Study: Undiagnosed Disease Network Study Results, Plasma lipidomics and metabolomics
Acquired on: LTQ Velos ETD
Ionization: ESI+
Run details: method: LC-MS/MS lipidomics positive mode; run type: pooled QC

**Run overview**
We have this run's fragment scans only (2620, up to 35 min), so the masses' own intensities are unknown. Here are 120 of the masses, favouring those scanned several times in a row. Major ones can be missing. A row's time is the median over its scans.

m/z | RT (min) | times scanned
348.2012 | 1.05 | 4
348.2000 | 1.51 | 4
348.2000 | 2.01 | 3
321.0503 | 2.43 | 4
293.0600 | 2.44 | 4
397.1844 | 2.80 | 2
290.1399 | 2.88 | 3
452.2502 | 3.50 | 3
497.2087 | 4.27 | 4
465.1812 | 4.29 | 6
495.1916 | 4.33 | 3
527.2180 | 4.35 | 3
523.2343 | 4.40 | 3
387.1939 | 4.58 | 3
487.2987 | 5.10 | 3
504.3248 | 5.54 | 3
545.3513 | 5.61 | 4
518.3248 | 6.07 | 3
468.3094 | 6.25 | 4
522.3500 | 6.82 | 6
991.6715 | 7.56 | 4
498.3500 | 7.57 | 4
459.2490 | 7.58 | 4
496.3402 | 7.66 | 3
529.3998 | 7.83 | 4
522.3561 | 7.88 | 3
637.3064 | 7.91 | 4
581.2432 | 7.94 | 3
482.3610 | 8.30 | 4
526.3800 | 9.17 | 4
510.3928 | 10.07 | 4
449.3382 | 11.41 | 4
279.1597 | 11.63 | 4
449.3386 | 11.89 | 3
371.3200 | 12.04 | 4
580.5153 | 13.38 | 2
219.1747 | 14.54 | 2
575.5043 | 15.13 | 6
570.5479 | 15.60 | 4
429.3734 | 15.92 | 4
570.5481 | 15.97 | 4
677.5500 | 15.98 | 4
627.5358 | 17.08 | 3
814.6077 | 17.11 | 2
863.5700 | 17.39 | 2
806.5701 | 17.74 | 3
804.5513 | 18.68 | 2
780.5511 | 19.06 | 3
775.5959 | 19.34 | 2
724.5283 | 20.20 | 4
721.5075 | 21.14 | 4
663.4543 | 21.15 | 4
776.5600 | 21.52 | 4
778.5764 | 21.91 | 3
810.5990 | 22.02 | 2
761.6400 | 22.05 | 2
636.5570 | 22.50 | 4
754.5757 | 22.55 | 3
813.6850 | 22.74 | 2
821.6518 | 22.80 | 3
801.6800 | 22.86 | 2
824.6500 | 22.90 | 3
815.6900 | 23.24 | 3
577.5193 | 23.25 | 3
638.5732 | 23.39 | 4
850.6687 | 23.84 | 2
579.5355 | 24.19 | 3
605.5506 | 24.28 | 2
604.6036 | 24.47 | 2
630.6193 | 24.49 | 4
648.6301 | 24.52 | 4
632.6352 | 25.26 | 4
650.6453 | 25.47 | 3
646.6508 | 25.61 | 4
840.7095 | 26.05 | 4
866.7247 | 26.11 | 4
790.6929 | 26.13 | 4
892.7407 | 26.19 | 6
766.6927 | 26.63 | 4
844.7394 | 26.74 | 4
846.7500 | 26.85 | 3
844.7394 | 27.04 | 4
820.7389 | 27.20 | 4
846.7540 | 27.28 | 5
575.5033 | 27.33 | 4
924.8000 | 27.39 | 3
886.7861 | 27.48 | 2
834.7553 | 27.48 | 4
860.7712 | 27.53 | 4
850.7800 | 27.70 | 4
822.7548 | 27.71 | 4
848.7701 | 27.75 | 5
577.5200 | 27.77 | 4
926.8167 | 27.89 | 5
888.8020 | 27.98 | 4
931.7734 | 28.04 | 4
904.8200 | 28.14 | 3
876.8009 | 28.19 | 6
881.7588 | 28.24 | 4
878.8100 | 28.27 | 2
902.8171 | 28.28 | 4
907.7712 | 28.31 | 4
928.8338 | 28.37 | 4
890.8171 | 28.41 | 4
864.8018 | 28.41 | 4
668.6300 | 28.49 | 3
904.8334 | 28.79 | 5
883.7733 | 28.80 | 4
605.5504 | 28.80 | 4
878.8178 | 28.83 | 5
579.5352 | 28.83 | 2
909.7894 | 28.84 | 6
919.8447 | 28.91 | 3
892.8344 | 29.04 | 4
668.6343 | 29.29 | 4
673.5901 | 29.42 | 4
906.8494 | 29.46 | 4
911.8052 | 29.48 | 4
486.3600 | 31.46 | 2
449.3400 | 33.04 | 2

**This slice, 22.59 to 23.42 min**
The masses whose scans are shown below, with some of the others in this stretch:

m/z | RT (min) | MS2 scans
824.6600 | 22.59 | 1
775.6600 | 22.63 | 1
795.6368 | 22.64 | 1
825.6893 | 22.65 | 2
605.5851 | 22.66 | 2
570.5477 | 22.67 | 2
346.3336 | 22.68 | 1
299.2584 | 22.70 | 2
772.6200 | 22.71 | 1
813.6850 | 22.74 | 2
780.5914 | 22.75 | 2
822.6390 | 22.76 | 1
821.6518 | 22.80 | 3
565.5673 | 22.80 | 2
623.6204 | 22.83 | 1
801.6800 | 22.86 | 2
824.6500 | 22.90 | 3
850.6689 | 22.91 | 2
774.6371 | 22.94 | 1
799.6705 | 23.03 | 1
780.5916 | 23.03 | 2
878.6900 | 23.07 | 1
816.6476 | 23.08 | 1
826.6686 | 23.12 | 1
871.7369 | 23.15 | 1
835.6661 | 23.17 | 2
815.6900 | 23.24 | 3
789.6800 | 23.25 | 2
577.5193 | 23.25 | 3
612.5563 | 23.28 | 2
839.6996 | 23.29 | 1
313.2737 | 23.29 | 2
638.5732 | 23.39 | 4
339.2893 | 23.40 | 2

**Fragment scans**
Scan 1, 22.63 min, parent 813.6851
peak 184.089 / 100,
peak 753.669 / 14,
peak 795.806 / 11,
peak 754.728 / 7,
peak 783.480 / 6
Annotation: Ion formula probably C47H94N2O6P+. Another ion of the same compound would help confirm this. Confidence 0.62.

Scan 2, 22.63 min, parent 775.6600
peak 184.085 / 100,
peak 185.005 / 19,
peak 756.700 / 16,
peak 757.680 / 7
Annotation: A weak lead: SM 39:1;O2, C44H89N2O6P, [M+H]+. The selected precursor is its M+2 isotope peak. Confidence 0.59.

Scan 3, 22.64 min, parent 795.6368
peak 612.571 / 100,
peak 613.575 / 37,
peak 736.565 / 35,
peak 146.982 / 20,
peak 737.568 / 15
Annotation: Ion C44H89N2NaO6P+, likely [M+Na]+ of C44H89N2O6P; structure open. Confidence 0.78.
Assigned peaks:
- 146.982: C2H5NaO4P+
- 736.565: C41H80NNaO6P+

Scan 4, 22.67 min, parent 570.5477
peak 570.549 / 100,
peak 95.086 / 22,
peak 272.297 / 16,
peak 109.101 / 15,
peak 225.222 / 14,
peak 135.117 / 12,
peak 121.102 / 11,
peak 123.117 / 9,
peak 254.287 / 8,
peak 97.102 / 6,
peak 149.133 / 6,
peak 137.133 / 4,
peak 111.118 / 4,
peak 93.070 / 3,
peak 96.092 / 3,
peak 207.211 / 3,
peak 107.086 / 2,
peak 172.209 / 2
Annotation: Ion formula probably C35H72NO4+. A better scan would help confirm this. Confidence 0.76.
Assigned peaks:
- 93.070: C7H9+
- 95.086: C7H11+
- 97.102: C7H13+
- 107.086: C8H11+
- 109.101: C8H13+
- 111.118: C8H15+
- 121.102: C9H13+
- 123.117: C9H15+
- 135.117: C10H15+
- 137.133: C10H17+
- 149.133: C11H17+
- 207.211: C15H27+
- 225.222: C15H29O+
- 570.549: C35H72NO4+ precursor

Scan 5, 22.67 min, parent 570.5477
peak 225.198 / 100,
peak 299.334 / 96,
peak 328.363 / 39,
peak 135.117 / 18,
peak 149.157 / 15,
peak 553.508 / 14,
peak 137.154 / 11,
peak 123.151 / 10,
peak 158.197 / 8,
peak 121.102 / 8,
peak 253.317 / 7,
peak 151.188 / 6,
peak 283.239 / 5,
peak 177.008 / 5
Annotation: Ion formula probably C35H72NO4+. A better scan would help confirm this.

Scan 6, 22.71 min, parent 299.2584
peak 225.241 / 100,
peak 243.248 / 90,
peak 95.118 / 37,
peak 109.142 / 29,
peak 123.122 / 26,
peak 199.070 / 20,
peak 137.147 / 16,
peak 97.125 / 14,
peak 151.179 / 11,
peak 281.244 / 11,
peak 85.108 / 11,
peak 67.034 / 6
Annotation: Ion formula probably C18H35O3+. Some main peaks are unassigned, so the spectrum may be mixed.

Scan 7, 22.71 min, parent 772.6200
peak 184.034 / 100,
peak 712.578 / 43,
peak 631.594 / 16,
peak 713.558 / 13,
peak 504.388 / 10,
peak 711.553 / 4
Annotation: Ion formula probably C44H87NO7P+. Some main peaks are unassigned, so the spectrum may be mixed.

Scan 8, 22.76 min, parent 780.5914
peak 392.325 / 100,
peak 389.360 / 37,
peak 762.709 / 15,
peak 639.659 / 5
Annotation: Ion formula probably C45H83NO7P+. A better scan would help confirm this.

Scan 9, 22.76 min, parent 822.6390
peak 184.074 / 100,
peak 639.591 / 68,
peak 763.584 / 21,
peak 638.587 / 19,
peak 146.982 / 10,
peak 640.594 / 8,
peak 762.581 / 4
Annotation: A weak lead: PC O-40:5, C48H88NO7P, [M+H]+. Confidence 0.56.
Assigned peaks:
- 184.074: C5H15NO4P+
- 638.587: C43H76NO2+
- 762.581: C45H81NO6P+

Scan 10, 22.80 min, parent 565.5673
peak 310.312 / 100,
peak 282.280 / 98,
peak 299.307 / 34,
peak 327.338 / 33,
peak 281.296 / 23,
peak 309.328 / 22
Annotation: Likely N-[2-(hexadecanoylamino)ethyl]octadecanamide, CCCCCCCCCCCCCCCCCC(=O)NCCNC(=O)CCCCCCCCCCCCCCC or a close isomer (C36H72N2O2, [M+H]+). Confidence 0.73.
Assigned peaks:
- 281.296: C18H37N2+
- 282.280: C18H36NO+
- 299.307: C18H39N2O+
- 309.328: C20H41N2+
- 310.312: C20H40NO+
- 327.338: C20H43N2O+

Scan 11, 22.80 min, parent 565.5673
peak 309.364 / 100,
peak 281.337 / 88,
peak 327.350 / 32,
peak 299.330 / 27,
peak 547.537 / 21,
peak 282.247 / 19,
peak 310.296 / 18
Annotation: The ion is C36H73N2O2+. A better scan would help confirm this. Some main peaks are unassigned, so the spectrum may be mixed.

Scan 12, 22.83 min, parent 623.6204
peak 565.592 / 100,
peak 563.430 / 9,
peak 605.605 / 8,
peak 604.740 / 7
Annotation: Reads as inorganic or metal-containing ion. Confidence 0.80.

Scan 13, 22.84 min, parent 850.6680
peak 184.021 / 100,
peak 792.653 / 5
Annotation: Ion formula probably C50H93NO7P+. A better scan would help confirm this. Some main peaks are unassigned, so the spectrum may be mixed.

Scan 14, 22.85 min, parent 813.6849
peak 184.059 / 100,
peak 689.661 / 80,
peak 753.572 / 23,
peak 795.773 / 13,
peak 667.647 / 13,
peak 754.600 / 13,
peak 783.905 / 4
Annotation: The ion is C47H94N2O6P+. A better scan would help confirm this.

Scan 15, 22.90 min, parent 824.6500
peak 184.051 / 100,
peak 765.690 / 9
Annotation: Ion formula probably C48H91NO7P+. A better scan would help confirm this. Confidence 0.74.

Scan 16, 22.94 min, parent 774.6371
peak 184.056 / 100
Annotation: Ion formula probably C44H89NO7P+. A better scan would help confirm this. Some main peaks are unassigned, so the spectrum may be mixed.

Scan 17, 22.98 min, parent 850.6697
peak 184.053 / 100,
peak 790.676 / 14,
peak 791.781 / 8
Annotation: Likely the lipid PC O-42:5 (C50H92NO7P, [M+H]+). A better scan would help confirm this. Confidence 0.75.

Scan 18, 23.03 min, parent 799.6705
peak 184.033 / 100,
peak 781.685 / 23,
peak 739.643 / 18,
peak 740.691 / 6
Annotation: Ion formula probably C46H92N2O6P+. A better scan would help confirm this. Some main peaks are unassigned, so the spectrum may be mixed.

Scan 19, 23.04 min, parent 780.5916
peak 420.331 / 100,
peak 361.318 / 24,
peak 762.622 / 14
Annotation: The ion is C45H83NO7P+.

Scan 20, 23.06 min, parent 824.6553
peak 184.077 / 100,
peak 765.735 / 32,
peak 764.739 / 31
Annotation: Likely the lipid PC O-40:4 (C48H90NO7P, [M+H]+). Confidence 0.77.
Assigned peaks:
- 184.077: C12H10NO+

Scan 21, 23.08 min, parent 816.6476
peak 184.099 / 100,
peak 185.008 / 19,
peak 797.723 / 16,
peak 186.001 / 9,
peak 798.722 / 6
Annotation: Ion formula probably C46H91NO8P+.

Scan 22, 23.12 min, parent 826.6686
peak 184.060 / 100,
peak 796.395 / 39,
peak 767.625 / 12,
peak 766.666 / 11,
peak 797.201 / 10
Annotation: A weak lead: PC O-40:3, C48H92NO7P, [M+H]+. A better scan would help confirm this. Confidence 0.67.
Assigned peaks:
- 184.060: C8H10NO4+

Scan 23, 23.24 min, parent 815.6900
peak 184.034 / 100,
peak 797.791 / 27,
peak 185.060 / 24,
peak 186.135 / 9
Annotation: Ion formula probably C47H94N2O6P+. The selected precursor is its M+2 isotope peak.

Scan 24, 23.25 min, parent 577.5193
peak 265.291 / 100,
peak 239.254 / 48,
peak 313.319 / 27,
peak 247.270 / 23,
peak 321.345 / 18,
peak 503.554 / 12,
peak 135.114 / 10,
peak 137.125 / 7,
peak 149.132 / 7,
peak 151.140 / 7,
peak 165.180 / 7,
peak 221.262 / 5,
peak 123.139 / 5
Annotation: Ion formula probably C37H69O4+.

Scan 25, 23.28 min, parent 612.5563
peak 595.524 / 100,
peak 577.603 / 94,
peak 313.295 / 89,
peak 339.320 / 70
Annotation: Ion formula probably C37H74NO5+.

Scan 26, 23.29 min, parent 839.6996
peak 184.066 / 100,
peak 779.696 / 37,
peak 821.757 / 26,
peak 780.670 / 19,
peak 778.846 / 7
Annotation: Likely the lipid SM 44:3;O2 (C49H95N2O6P, [M+H]+). A better scan would help confirm this. Confidence 0.72.

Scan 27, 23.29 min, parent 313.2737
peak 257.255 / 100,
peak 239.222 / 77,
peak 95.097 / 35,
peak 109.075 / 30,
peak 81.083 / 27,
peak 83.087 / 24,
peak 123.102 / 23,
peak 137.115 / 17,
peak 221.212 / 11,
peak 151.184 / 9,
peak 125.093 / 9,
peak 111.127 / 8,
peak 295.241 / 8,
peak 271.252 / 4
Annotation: The ion is C19H37O3+. A better scan would help confirm this. Some main peaks are unassigned, so the spectrum may be mixed.

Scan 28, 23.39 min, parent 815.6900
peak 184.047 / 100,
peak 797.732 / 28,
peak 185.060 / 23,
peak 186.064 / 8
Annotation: Ion formula probably C47H94N2O6P+. The selected precursor is its M+2 isotope peak.

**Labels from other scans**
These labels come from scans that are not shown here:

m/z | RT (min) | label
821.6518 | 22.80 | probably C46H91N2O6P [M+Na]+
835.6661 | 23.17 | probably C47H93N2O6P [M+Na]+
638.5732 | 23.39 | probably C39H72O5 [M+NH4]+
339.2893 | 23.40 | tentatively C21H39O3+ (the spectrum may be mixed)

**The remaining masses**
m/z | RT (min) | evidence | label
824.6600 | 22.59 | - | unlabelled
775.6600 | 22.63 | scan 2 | perhaps an isotope peak of C44H90N2O6P+
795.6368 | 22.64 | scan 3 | probably C44H89N2O6P [M+Na]+
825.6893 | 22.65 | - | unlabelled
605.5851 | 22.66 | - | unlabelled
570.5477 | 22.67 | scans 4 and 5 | tentatively C35H72NO4+
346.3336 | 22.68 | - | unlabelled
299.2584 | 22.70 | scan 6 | tentatively C18H35O3+ (the spectrum may be mixed)
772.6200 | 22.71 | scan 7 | tentatively C44H87NO7P+ (the spectrum may be mixed)
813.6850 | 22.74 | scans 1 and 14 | tentatively C47H94N2O6P+
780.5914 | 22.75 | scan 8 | tentatively C45H83NO7P+
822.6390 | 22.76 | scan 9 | tentatively PC O-40:5, C48H88NO7P [M+H]+
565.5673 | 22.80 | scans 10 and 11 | likely N-[2-(hexadecanoylamino)ethyl]octadecanamide or an isomer, C36H72N2O2 [M+H]+, usually a lab contaminant
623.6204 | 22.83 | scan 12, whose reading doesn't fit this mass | unlabelled
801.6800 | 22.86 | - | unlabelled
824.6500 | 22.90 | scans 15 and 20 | likely PC O-40:4, C48H90NO7P [M+H]+
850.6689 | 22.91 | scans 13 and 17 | likely PC O-42:5, C50H92NO7P [M+H]+
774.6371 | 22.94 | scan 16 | tentatively C44H89NO7P+ (the spectrum may be mixed)
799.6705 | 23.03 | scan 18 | tentatively C46H92N2O6P+ (the spectrum may be mixed)
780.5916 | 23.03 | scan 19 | probably C45H83NO7P+
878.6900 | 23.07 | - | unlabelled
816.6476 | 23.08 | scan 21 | tentatively C46H91NO8P+
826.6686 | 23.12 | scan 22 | tentatively PC O-40:3, C48H92NO7P [M+H]+
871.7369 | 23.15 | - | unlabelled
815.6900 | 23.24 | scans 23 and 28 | perhaps an isotope peak of C47H94N2O6P+
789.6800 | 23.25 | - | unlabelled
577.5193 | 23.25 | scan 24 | tentatively C37H69O4+
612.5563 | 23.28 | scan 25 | tentatively C37H74NO5+
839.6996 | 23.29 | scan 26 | likely SM 44:3;O2, C49H95N2O6P [M+H]+
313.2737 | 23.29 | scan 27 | probably C19H37O3+ (the spectrum may be mixed)